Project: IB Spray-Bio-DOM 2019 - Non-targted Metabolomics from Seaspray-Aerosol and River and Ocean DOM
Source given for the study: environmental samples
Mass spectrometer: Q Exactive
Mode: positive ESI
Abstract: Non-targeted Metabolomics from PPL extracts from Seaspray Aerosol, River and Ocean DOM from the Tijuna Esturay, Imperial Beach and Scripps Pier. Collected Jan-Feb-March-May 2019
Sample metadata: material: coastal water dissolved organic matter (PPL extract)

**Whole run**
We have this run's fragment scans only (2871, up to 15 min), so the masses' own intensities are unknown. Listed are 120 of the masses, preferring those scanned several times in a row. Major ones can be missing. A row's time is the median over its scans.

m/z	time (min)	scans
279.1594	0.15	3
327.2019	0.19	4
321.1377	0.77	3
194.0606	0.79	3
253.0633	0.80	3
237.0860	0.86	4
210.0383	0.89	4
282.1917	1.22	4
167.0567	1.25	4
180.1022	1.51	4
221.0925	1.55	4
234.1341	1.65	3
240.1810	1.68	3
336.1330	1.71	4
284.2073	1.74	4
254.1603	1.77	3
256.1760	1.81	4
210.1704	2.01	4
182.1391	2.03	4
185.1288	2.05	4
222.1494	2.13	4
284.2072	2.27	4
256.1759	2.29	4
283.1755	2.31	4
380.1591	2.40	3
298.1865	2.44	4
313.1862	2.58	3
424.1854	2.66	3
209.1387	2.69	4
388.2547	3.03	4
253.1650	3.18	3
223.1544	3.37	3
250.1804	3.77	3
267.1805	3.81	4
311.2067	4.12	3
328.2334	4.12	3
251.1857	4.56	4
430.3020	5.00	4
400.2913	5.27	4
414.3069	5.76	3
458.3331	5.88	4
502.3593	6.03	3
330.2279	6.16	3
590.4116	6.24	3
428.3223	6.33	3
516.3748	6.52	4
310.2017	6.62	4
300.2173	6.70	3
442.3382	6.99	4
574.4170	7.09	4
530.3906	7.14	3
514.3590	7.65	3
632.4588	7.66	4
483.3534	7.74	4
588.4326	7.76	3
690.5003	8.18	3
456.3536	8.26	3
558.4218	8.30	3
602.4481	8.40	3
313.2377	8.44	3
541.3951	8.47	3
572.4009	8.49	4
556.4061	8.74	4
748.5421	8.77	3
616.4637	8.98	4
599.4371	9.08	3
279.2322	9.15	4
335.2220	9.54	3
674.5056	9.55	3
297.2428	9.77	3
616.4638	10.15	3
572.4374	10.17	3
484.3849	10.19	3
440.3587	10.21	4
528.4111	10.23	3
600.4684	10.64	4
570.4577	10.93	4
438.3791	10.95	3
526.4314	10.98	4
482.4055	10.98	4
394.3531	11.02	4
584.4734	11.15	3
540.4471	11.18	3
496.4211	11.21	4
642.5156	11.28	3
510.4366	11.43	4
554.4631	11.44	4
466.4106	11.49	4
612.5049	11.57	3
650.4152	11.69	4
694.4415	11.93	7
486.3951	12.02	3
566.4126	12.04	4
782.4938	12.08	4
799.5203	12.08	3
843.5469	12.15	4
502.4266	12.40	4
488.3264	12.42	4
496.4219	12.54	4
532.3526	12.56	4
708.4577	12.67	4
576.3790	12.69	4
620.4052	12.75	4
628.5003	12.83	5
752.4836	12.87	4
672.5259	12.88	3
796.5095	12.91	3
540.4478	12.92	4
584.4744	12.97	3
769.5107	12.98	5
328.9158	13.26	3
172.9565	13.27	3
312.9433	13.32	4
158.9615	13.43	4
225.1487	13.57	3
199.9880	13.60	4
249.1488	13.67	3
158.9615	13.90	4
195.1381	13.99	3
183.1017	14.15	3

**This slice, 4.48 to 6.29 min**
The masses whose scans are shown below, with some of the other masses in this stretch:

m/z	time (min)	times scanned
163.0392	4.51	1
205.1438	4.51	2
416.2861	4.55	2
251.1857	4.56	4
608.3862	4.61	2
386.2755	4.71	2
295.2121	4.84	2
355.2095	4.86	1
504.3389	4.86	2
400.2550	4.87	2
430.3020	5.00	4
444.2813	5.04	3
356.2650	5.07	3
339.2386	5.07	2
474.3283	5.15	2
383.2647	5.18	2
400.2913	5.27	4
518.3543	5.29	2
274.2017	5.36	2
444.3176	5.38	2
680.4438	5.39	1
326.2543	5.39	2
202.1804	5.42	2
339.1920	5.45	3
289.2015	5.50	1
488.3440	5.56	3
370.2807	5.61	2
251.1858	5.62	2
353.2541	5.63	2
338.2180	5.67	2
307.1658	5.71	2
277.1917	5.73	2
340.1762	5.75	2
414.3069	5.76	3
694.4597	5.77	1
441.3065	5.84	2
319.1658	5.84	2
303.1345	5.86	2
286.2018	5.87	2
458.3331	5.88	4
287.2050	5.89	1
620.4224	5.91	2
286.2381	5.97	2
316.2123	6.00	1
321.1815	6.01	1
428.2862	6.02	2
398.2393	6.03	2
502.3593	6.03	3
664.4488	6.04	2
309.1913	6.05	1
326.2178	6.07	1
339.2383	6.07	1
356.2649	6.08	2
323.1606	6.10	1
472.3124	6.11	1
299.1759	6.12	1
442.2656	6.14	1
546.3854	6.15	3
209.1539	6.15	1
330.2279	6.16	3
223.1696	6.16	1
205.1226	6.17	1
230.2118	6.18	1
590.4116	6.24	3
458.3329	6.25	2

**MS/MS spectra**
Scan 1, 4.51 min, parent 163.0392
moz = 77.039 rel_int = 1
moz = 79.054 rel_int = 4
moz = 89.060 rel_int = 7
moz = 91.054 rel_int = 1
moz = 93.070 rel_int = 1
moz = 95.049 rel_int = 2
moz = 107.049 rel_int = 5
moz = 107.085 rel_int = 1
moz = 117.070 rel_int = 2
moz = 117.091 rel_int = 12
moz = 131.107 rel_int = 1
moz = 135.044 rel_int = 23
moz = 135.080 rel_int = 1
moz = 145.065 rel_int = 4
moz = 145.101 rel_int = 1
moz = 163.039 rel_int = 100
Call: Ion C9H7O3+, likely [M+H]+ of C9H6O3; structure open. Confidence 0.74.
Assigned peaks: 79.054 C6H7+ (loss of C3O3); 107.049 C7H7O+ (loss of C2O2); 135.044 C8H7O2+ (loss of CO); 163.039 precursor

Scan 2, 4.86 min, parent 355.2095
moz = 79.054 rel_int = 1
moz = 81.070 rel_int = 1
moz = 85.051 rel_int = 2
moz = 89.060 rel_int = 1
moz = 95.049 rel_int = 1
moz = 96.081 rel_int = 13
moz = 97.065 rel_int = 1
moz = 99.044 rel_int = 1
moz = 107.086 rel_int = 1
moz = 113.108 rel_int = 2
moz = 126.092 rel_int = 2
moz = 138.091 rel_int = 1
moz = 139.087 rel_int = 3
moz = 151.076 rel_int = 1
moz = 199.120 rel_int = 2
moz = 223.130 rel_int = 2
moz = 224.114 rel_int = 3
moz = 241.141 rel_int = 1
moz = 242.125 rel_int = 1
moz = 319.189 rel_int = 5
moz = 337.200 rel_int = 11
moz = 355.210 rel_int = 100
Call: Neutral losses: H2O to 337.200, 2 H2O to 319.189. Low-mass fragments fit 151.076 C9H11O2+, 139.087 C7H11N2O+, 138.091 C8H12NO+, 126.092 C7H12NO+, 113.108 C6H13N2+, 107.086 C8H11+, 99.044 C5H7O2+, 97.065 C6H9O+, 96.081 C6H10N+, 95.049 C6H7O+, 89.060 C4H9O2+, 81.070 C6H9+, 79.054 C6H7+. No formula scored well. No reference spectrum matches.

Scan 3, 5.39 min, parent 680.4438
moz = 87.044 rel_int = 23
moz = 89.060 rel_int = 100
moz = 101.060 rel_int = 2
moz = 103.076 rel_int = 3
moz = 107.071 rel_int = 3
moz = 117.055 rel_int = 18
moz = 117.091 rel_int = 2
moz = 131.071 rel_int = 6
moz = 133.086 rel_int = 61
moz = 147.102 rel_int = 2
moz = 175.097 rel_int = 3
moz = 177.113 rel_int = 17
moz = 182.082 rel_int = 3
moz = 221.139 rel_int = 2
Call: Ion C30H66NO15+, likely [M+NH4]+ of C30H62O15; structure open. Confidence 0.86. Class: Organooxygen compounds.
Assigned peaks: 87.044 C4H7O2+; 89.060 C4H9O2+; 117.055 C5H9O3+; 131.071 C6H11O3+; 177.113 C8H17O4+
Chance of each structure for C30H62O15 [M+NH4]+: CCOCCOCCOCCOCCOCCOCCOCCOCCOCCOCCOCCOCCOCCOCCO, p=0.43; OCCOCCOCCOCCOCCOCCOCCCCOCCOCCOCCOCCOCCOCCOCCO, p=0.17; not listed, p=0.40

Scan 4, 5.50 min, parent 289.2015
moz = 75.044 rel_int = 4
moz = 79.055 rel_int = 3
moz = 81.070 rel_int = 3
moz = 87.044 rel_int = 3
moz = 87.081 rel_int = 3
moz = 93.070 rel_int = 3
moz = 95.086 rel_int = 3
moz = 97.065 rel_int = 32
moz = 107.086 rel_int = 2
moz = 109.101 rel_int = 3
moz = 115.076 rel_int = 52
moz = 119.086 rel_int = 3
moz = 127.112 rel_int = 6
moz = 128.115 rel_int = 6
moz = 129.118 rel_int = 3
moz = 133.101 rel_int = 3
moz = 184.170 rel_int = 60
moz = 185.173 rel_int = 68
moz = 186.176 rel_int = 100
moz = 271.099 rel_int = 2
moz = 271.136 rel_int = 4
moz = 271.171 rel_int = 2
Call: Composition C15H29O5+; not identified further. A better scan would help confirm this. Some main peaks are unassigned, so the spectrum may be mixed.

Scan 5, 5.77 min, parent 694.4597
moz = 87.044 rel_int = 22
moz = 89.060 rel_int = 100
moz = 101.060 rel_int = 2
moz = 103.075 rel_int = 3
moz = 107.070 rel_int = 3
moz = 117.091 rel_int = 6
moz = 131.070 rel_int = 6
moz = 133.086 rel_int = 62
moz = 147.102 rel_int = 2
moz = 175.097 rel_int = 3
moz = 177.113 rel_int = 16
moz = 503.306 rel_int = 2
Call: Ion C31H68NO15+, likely [M+NH4]+ of C31H64O15; structure open. Confidence 0.85.
Assigned peaks: 87.044 C4H7O2+; 89.060 C4H9O2+; 117.091 C6H13O2+; 131.070 C6H11O3+; 177.113 C8H17O4+

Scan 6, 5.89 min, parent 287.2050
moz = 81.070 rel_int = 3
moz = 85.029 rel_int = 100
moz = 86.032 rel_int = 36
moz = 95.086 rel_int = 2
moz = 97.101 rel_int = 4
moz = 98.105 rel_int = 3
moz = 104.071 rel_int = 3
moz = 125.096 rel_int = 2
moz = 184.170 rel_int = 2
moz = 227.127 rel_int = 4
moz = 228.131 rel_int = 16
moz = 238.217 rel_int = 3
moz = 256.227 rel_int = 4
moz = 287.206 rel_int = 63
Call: Composition C15H28NO4+; not identified further. Confidence 0.98. Class: Fatty Acyls. What was isolated is the M+1 isotope of that ion.

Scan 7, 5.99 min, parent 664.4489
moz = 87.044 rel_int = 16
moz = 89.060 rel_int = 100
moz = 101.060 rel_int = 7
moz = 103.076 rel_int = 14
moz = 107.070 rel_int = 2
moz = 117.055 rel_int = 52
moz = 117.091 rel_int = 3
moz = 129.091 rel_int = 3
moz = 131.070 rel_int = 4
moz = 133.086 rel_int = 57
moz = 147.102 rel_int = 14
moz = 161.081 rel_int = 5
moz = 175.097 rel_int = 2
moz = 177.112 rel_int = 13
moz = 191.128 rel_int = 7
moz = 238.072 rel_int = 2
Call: Ion C30H66NO14+, likely [M+NH4]+ of C30H62O14; structure open. Confidence 0.97. Class: Organooxygen compounds.
Assigned peaks: 87.044 C4H7O2+; 89.060 C4H9O2+; 101.060 C5H9O2+; 103.076 C5H11O2+; 117.055 C5H9O3+; 131.070 C6H11O3+; 147.102 C7H15O3+; 161.081 C7H13O4+; 177.112 C8H17O4+; 191.128 C9H19O4+

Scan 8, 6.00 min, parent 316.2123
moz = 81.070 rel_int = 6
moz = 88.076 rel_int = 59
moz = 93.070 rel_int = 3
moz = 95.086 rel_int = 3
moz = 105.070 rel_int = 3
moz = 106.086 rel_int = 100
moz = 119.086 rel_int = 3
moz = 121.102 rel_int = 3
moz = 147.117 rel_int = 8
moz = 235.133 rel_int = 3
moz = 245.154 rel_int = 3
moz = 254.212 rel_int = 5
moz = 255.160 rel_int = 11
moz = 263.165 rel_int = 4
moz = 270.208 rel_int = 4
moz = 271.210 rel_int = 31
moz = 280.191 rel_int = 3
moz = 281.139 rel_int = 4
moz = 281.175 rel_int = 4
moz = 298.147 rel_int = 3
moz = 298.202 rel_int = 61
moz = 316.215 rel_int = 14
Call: Ion C16H30NO5+, likely [M+H]+ of C16H29NO5; structure open. Confidence 0.98. Class: Fatty Acyls.
Assigned peaks: 81.070 C6H9+; 88.076 C4H10NO+; 106.086 C4H12NO2+; 147.117 C11H15+; 254.212 C15H28NO2+ (loss of CH2O3); 255.160 C14H23O4+ (loss of C2H7NO); 263.165 C16H23O3+ (loss of 2 H2O + NH3); 270.208 C15H28NO3+ (loss of CH2O2); 281.175 C16H25O4+ (loss of H2O + NH3); 298.202 C16H28NO4+ (loss of H2O); 316.215 precursor

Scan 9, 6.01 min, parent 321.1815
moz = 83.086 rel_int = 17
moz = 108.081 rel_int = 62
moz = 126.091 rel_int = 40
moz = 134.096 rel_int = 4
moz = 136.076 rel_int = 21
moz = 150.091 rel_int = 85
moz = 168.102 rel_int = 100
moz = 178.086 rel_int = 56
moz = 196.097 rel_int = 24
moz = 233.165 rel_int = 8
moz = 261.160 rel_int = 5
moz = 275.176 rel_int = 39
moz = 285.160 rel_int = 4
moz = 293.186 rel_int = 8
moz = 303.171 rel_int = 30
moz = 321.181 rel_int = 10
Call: Composition C17H25N2O4+; not identified further. Confidence 1.00.
Assigned peaks: 83.086 C6H11+; 108.081 C7H10N+; 126.091 C7H12NO+ (loss of C10H13NO3); 134.096 C9H12N+ (loss of C8H13NO4); 136.076 C8H10NO+ (loss of C9H15NO3); 150.091 C9H12NO+ (loss of C8H13NO3); 168.102 C9H14NO2+ (loss of C8H11NO2); 178.086 C10H12NO2+ (loss of C7H13NO2); 196.097 C10H14NO3+ (loss of C7H11NO); 233.165 C14H21N2O+ (loss of C3H4O3); 261.160 C15H21N2O2+ (loss of C2H4O2); 275.176 C16H23N2O2+ (loss of CH2O2); 285.160 C17H21N2O2+ (loss of 2 H2O); 293.186 C16H25N2O3+ (loss of CO); 303.171 C17H23N2O3+ (loss of H2O); 321.181 precursor

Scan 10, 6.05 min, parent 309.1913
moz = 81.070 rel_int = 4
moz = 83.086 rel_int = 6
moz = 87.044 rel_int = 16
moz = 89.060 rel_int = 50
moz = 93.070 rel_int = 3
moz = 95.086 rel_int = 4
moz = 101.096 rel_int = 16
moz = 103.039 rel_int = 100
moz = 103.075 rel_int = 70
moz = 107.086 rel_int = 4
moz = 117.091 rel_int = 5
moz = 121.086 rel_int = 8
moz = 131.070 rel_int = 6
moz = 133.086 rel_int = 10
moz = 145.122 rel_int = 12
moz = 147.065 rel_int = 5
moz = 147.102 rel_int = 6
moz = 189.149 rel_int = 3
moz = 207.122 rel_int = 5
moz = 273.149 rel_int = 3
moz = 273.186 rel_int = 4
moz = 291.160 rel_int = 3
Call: Ion C14H29O7+, likely [M+H]+ of C14H28O7; structure open. Confidence 0.99.
Assigned peaks: 83.086 C6H11+; 87.044 C4H7O2+; 89.060 C4H9O2+; 101.096 C6H13O+; 103.039 C4H7O3+; 103.075 C5H11O2+; 117.091 C6H13O2+ (loss of C8H16O5); 121.086 C5H13O3+ (loss of C9H16O4); 131.070 C6H11O3+ (loss of C8H18O4); 145.122 C8H17O2+ (loss of C6H12O5); 147.065 C6H11O4+ (loss of C8H18O3); 147.102 C7H15O3+ (loss of C7H14O4); 207.122 C9H19O5+ (loss of C5H10O2)

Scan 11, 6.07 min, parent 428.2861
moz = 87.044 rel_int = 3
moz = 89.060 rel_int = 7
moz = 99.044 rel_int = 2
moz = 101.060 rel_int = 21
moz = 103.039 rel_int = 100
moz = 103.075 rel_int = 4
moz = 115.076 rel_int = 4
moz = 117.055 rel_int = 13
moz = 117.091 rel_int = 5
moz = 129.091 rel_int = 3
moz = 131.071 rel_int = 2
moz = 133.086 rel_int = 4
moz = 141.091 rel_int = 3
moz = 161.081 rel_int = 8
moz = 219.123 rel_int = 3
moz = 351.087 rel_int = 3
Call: Ion C19H42NO9+, likely [M+NH4]+ of C19H38O9; structure open. Confidence 0.93. Class: Carboxylic acids and derivatives.
Assigned peaks: 89.060 C4H9O2+; 101.060 C5H9O2+; 103.039 C4H7O3+; 103.075 C5H11O2+; 115.076 C6H11O2+; 117.055 C5H9O3+; 117.091 C6H13O2+; 161.081 C7H13O4+

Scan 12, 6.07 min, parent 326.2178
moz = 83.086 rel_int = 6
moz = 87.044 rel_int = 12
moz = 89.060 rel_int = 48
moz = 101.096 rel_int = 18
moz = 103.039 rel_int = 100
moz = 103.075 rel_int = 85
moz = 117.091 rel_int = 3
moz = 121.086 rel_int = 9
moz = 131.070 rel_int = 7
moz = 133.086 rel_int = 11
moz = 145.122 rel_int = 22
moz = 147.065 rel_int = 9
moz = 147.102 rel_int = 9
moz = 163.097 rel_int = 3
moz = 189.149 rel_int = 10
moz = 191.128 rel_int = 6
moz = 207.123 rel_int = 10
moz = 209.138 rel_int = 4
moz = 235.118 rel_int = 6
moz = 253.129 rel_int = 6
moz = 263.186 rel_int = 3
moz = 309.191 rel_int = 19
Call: Elutes with scan 10, and together they fit one molecule, C14H28O7, as [M+H]+ there and [M+NH4]+ here. That would make the ion C14H32NO7+.
Assigned peaks: 83.086 C6H11+; 87.044 C4H7O2+; 89.060 C4H9O2+; 101.096 C6H13O+; 103.039 C4H7O3+; 103.075 C5H11O2+; 121.086 C5H13O3+; 131.070 C6H11O3+; 145.122 C8H17O2+ (loss of C6H15NO5); 147.065 C6H11O4+; 147.102 C7H15O3+ (loss of C7H17NO4); 189.149 C10H21O3+ (loss of C4H11NO4); 191.128 C9H19O4+ (loss of C5H13NO3); 207.123 C9H19O5+ (loss of C5H13NO2); 209.138 C9H21O5+ (loss of C5H11NO2); 253.129 C10H21O7+ (loss of C4H11N); 309.191 C14H29O7+ (loss of NH3)

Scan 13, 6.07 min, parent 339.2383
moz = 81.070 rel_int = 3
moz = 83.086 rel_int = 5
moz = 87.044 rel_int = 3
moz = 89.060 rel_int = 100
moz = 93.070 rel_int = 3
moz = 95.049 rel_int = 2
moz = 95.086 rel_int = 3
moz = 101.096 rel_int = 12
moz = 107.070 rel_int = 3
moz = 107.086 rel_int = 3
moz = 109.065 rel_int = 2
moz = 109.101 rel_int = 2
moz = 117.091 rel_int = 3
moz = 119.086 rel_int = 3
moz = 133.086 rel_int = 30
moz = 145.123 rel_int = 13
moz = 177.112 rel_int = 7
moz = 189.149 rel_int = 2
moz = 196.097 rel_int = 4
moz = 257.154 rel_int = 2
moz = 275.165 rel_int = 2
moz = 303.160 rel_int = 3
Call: Composition C16H35O7+; not identified further. Confidence 1.00. Class: Organooxygen compounds.
Assigned peaks: 83.086 C6H11+; 89.060 C4H9O2+; 101.096 C6H13O+; 145.123 C8H17O2+ (loss of C8H18O5); 177.112 C8H17O4+ (loss of C8H18O3)

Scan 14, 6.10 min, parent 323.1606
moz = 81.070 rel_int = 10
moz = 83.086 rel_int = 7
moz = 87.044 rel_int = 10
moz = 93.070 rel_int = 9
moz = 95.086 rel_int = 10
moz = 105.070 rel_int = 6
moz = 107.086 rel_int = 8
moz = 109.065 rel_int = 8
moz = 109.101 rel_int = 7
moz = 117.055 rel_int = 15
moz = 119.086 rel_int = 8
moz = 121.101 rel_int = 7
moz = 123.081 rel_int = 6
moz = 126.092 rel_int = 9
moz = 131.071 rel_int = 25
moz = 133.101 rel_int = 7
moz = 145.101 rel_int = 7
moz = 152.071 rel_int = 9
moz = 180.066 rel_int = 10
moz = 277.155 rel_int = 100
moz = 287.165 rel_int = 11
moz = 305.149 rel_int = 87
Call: Ion C16H23N2O5+, likely [M+H]+ of C16H22N2O5; structure open. Confidence 0.82.
Assigned peaks: 81.070 C6H9+; 83.086 C6H11+; 87.044 C4H7O2+; 93.070 C7H9+; 95.086 C7H11+; 105.070 C8H9+; 107.086 C8H11+; 109.065 C7H9O+; 109.101 C8H13+; 117.055 C5H9O3+; 119.086 C9H11+; 121.101 C9H13+; 123.081 C8H11O+; 126.092 C7H12NO+ (loss of C9H11NO4); 131.071 C6H11O3+ (loss of C10H12N2O2); 145.101 C11H13+ (loss of C5H10N2O5); 152.071 C8H10NO2+ (loss of C8H13NO3); 180.066 C9H10NO3+ (loss of C7H13NO2); 277.155 C15H21N2O3+ (loss of CH2O2); 305.149 C16H21N2O4+ (loss of H2O)

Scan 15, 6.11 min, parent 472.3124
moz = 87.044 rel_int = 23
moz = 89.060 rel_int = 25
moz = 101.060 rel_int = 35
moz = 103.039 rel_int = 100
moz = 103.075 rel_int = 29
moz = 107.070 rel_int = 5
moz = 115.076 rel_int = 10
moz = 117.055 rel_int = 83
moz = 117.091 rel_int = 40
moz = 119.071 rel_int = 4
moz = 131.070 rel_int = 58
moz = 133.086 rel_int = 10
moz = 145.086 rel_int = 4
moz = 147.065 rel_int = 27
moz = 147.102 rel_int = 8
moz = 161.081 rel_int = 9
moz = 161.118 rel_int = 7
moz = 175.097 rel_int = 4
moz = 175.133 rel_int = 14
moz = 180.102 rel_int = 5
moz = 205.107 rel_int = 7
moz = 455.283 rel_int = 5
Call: Ion C21H46NO10+, likely [M+NH4]+ of C21H42O10; structure open. Confidence 1.00.
Assigned peaks: 87.044 C4H7O2+; 89.060 C4H9O2+; 101.060 C5H9O2+; 103.039 C4H7O3+; 103.075 C5H11O2+; 107.070 C4H11O3+; 115.076 C6H11O2+; 117.055 C5H9O3+; 117.091 C6H13O2+; 119.071 C5H11O3+; 131.070 C6H11O3+; 145.086 C7H13O3+; 147.065 C6H11O4+; 147.102 C7H15O3+; 161.081 C7H13O4+; 161.118 C8H17O3+; 175.133 C9H19O3+; 180.102 C10H14NO2+; 205.107 C9H17O5+
Chance of each structure for C21H42O10 [M+NH4]+: CCCCOCCOCCOCCOCCOCCOCCOCCOCC(=O)OC, p=0.07; CCCOCCOCCOCCOCCOCCOCCOCCOCCC(=O)OC, p=0.04; COC(=O)CCOCCOCCOCCOCCOCCOCCOCCOC(C)C, p=0.03; not listed, p=0.86

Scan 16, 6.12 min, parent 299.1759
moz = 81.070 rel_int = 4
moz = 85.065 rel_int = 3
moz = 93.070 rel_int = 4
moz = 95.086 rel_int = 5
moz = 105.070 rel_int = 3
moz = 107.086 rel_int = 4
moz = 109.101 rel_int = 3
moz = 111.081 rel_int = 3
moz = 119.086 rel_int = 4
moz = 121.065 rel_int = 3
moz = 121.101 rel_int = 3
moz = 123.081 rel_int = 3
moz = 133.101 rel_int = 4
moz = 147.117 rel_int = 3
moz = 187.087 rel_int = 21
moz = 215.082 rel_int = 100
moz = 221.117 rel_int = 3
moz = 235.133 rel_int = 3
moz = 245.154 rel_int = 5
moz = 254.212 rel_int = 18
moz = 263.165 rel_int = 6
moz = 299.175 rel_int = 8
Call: Low-mass fragments fit 95.086 C7H11+. Candidate ion formulas, none certain: C18H23N2O2+ 0.48. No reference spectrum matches.

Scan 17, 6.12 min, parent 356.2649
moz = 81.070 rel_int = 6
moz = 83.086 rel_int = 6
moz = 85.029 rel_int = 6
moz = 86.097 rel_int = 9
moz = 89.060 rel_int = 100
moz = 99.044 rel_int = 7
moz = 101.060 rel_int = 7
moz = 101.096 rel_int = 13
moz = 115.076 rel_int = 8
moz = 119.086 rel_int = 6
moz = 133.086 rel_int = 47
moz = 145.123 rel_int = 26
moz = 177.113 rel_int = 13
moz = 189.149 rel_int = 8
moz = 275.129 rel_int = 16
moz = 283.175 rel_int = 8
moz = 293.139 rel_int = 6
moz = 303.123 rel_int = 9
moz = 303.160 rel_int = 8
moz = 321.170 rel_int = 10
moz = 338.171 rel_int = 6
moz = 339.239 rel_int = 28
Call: Ion C16H38NO7+, likely [M+NH4]+ of C16H34O7; structure open. Confidence 0.94. Class: Organooxygen compounds.
Assigned peaks: 81.070 C6H9+; 83.086 C6H11+; 85.029 C4H5O2+; 89.060 C4H9O2+; 99.044 C5H7O2+; 101.060 C5H9O2+; 101.096 C6H13O+; 115.076 C6H11O2+; 119.086 C9H11+; 145.123 C8H17O2+; 177.113 C8H17O4+; 189.149 C10H21O3+; 283.175 C12H27O7+ (loss of C4H11N); 339.239 C16H35O7+ (loss of NH3)
Chance of each structure for C16H34O7 [M+NH4]+: CCCCOCCOCCOCCOCCOCCOCCO, p=0.35; CC(C)COCCOCCOCCOCCOCCOCCO, p=0.03; not listed, p=0.62

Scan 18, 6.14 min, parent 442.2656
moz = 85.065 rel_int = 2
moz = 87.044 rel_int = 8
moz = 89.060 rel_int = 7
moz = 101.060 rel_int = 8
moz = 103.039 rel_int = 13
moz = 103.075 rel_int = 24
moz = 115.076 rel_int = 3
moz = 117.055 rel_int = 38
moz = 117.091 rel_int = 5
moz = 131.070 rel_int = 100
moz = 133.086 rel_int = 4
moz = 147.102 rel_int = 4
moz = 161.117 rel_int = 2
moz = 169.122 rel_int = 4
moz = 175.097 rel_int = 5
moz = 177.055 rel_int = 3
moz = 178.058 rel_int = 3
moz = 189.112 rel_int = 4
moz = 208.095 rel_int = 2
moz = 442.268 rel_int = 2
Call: Ion C19H40NO10+, likely [M+NH4]+ of C19H36O10; structure open. Confidence 0.96.
Assigned peaks: 87.044 C4H7O2+; 89.060 C4H9O2+; 101.060 C5H9O2+; 103.039 C4H7O3+; 103.075 C5H11O2+; 117.055 C5H9O3+; 117.091 C6H13O2+; 131.070 C6H11O3+; 147.102 C7H15O3+; 175.097 C8H15O4+; 189.112 C9H17O4+; 442.268 precursor

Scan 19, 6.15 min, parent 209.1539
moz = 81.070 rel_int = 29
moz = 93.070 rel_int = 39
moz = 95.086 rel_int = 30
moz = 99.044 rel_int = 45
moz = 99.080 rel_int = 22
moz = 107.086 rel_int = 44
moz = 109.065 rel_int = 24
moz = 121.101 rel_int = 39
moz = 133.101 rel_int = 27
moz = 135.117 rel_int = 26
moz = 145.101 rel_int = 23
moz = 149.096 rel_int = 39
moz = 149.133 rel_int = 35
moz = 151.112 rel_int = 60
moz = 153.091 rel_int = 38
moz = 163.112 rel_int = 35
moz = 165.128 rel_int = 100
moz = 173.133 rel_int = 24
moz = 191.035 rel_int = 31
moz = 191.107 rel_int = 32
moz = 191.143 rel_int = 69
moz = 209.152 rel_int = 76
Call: Composition C13H21O2+; not identified further. Confidence 1.00.
Assigned peaks: 81.070 C6H9+ (loss of C7H12O2); 93.070 C7H9+ (loss of C6H12O2); 95.086 C7H11+ (loss of C6H10O2); 99.044 C5H7O2+ (loss of C8H14); 99.080 C6H11O+ (loss of C7H10O); 107.086 C8H11+ (loss of C5H10O2); 109.065 C7H9O+ (loss of C6H12O); 121.101 C9H13+ (loss of C4H8O2); 135.117 C10H15+ (loss of C3H6O2); 145.101 C11H13+; 149.096 C10H13O+ (loss of C3H8O); 149.133 C11H17+ (loss of C2H4O2); 151.112 C10H15O+ (loss of C3H6O); 153.091 C9H13O2+ (loss of C4H8); 163.112 C11H15O+ (loss of C2H6O); 165.128 C11H17O+ (loss of C2H4O); 173.133 C13H17+ (loss of 2 H2O); 191.143 C13H19O+ (loss of H2O); 209.152 precursor

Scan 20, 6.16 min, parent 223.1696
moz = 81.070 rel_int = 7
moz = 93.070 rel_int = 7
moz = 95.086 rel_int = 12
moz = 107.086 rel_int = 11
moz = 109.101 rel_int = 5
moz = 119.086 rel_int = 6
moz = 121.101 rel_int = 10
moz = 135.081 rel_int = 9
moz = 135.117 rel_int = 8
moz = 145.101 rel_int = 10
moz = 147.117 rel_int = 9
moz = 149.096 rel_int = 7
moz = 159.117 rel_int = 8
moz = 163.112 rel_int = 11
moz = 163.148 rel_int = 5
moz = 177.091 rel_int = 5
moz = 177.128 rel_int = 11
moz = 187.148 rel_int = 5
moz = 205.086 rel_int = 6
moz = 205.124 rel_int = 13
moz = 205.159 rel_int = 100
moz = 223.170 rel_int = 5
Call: Ion C14H23O2+, likely [M+H]+ of C14H22O2; structure open. Confidence 0.83.
Assigned peaks: 81.070 C6H9+ (loss of C8H14O2); 93.070 C7H9+ (loss of C7H14O2); 95.086 C7H11+ (loss of C7H12O2); 107.086 C8H11+ (loss of C6H12O2); 109.101 C8H13+ (loss of C6H10O2); 119.086 C9H11+ (loss of C5H12O2); 121.101 C9H13+ (loss of C5H10O2); 135.081 C9H11O+ (loss of C5H12O); 135.117 C10H15+ (loss of C4H8O2); 145.101 C11H13+; 147.117 C11H15+ (loss of C3H8O2); 149.096 C10H13O+ (loss of C4H10O); 159.117 C12H15+; 163.112 C11H15O+ (loss of C3H8O); 163.148 C12H19+ (loss of C2H4O2); 177.128 C12H17O+ (loss of C2H6O); 187.148 C14H19+ (loss of 2 H2O); 205.159 C14H21O+ (loss of H2O); 223.170 precursor

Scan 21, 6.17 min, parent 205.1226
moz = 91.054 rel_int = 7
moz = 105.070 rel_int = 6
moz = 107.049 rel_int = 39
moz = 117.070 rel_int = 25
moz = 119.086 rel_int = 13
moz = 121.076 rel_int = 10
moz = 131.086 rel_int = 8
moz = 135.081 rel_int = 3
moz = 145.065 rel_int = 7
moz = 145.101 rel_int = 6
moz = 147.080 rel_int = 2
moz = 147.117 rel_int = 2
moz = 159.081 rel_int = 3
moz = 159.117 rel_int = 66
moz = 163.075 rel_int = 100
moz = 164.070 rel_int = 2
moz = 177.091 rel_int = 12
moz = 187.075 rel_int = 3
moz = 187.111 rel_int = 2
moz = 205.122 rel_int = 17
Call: Composition C13H17O2+; not identified further. Confidence 1.00. Class: Phenylpropanoic acids.
Assigned peaks: 91.054 C7H7+ (loss of C6H10O2); 105.070 C8H9+ (loss of C5H8O2); 107.049 C7H7O+ (loss of C6H10O); 117.070 C9H9+ (loss of C4H8O2); 119.086 C9H11+ (loss of C4H6O2); 131.086 C10H11+ (loss of C3H6O2); 145.065 C10H9O+ (loss of C3H8O); 145.101 C11H13+ (loss of C2H4O2); 159.117 C12H15+ (loss of CH2O2); 163.075 C10H11O2+ (loss of C3H6); 177.091 C11H13O2+ (loss of C2H4); 205.122 precursor

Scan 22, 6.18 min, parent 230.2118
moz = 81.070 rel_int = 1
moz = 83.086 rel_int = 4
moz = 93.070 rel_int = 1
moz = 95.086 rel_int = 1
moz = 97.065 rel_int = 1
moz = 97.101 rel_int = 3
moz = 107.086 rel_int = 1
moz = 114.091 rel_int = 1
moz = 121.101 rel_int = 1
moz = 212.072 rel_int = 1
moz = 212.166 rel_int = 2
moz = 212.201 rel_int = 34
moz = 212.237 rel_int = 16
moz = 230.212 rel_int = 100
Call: Ion C13H28NO2+, likely [M+H]+ of C13H27NO2; structure open. Confidence 0.96.
Assigned peaks: 83.086 C6H11+ (loss of C7H17NO2); 97.101 C7H13+ (loss of C6H15NO2); 212.201 C13H26NO+ (loss of H2O); 230.212 precursor

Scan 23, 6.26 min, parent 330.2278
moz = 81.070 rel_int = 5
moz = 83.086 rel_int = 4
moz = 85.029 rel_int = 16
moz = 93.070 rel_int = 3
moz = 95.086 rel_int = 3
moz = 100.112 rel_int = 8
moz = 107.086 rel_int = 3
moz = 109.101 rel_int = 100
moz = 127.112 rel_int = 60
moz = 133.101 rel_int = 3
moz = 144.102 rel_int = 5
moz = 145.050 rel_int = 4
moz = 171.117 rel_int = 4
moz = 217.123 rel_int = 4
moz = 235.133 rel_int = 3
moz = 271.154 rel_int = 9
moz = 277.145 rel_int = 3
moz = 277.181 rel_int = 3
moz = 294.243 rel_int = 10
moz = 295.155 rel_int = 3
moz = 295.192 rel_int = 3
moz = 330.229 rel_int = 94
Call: Composition C17H32NO5+; not identified further. Confidence 1.00.
Assigned peaks: 81.070 C6H9+; 85.029 C4H5O2+; 100.112 C6H14N+; 109.101 C8H13+; 127.112 C8H15O+; 144.102 C7H14NO2+ (loss of C10H18O3); 171.117 C13H15+; 271.154 C14H23O5+ (loss of C3H9N); 330.229 precursor

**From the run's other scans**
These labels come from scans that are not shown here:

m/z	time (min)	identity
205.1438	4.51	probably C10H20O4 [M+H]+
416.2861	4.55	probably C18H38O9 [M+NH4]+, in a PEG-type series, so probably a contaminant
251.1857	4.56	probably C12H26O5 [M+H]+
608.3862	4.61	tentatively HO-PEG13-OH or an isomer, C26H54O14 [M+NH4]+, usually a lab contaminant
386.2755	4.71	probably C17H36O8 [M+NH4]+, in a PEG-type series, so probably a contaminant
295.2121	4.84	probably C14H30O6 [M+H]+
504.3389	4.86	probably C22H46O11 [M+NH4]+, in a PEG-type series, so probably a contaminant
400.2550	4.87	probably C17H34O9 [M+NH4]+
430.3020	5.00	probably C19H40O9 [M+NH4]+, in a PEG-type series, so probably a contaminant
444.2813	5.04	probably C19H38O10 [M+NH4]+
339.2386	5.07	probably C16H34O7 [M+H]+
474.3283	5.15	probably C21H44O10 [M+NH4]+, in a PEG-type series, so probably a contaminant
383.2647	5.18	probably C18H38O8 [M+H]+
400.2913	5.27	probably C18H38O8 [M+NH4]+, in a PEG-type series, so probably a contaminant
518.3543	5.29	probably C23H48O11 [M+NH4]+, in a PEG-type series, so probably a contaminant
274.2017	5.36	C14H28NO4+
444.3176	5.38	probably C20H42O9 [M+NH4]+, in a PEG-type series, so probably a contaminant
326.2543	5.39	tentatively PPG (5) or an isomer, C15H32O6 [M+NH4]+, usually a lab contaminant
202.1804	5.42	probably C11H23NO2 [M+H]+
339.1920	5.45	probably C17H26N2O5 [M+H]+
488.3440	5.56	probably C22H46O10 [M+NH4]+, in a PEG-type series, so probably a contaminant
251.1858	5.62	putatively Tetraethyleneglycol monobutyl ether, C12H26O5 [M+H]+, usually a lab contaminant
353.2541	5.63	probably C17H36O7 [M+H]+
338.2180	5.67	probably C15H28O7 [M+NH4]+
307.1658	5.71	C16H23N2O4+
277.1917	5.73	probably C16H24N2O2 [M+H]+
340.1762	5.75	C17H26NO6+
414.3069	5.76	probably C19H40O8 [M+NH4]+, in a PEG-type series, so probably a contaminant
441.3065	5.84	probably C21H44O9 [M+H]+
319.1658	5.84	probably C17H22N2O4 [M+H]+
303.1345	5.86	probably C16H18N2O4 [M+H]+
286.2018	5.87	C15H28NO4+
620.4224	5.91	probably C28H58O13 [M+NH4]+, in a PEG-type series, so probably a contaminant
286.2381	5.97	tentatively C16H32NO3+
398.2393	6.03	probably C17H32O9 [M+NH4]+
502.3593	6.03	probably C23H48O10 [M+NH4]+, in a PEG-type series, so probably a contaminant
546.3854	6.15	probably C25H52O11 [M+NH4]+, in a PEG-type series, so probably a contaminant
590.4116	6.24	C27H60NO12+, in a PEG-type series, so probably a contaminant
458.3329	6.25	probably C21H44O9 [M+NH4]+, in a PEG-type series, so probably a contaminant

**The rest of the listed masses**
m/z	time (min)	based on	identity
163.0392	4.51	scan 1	probably C9H6O3 [M+H]+
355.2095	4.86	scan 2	unassigned
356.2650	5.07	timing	probably [M+NH4]+ of the molecule that gives 339.2386 (C16H34O7)
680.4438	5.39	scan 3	probably C30H62O15 [M+NH4]+, in a PEG-type series, so probably a contaminant
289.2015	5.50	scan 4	probably C15H29O5+ (the spectrum may be mixed)
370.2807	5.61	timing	probably [M+NH4]+ of the molecule that gives 353.2541 (C17H36O7)
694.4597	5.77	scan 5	probably C31H64O15 [M+NH4]+, in a PEG-type series, so probably a contaminant
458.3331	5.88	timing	probably [M+NH4]+ of the molecule that gives 441.3065 (C21H44O9)
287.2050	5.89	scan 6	perhaps an isotope peak of C15H28NO4+
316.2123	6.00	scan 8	probably C16H29NO5 [M+H]+
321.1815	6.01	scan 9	C17H25N2O4+
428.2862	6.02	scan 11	probably C19H38O9 [M+NH4]+
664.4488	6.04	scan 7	probably C30H62O14 [M+NH4]+, in a PEG-type series, so probably a contaminant
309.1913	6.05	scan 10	probably C14H28O7 [M+H]+
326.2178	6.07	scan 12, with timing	probably [M+NH4]+ of the molecule that gives 309.1913 (C14H28O7)
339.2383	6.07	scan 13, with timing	probably [M+H]+ of the molecule that gives 356.2649 (C16H34O7), in a PEG-type series, so probably a contaminant
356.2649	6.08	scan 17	probably C16H34O7 [M+NH4]+, in a PEG-type series, so probably a contaminant
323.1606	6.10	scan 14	probably C16H22N2O5 [M+H]+
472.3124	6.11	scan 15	probably C21H42O10 [M+NH4]+
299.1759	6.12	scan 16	unassigned
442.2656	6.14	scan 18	probably C19H36O10 [M+NH4]+
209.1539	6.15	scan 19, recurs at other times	C13H21O2+ (perhaps background, or a peak's tail)
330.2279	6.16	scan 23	C17H32NO5+
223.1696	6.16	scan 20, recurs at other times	probably C14H22O2 [M+H]+ (perhaps background, or a peak's tail)
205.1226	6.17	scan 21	C13H17O2+
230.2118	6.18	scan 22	probably C13H27NO2 [M+H]+

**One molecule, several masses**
- At 5.07 min, 2 masses probably come from one molecule, C16H34O7: 339.2386 [M+H]+ and 356.2650 [M+NH4]+.
- At 5.63 min, 2 masses probably come from one molecule, C17H36O7: 353.2541 [M+H]+ and 370.2807 [M+NH4]+.
- At 5.84 min, 2 masses probably come from one molecule, C21H44O9: 441.3065 [M+H]+ and 458.3331 [M+NH4]+.
- At 6.05 min, 2 masses probably come from one molecule, C14H28O7: 309.1913 [M+H]+ and 326.2178 [M+NH4]+.
- At 6.08 min, 2 masses probably come from one molecule, C16H34O7, in a PEG-type series, so probably a contaminant: 356.2649 [M+NH4]+ and 339.2383 [M+H]+.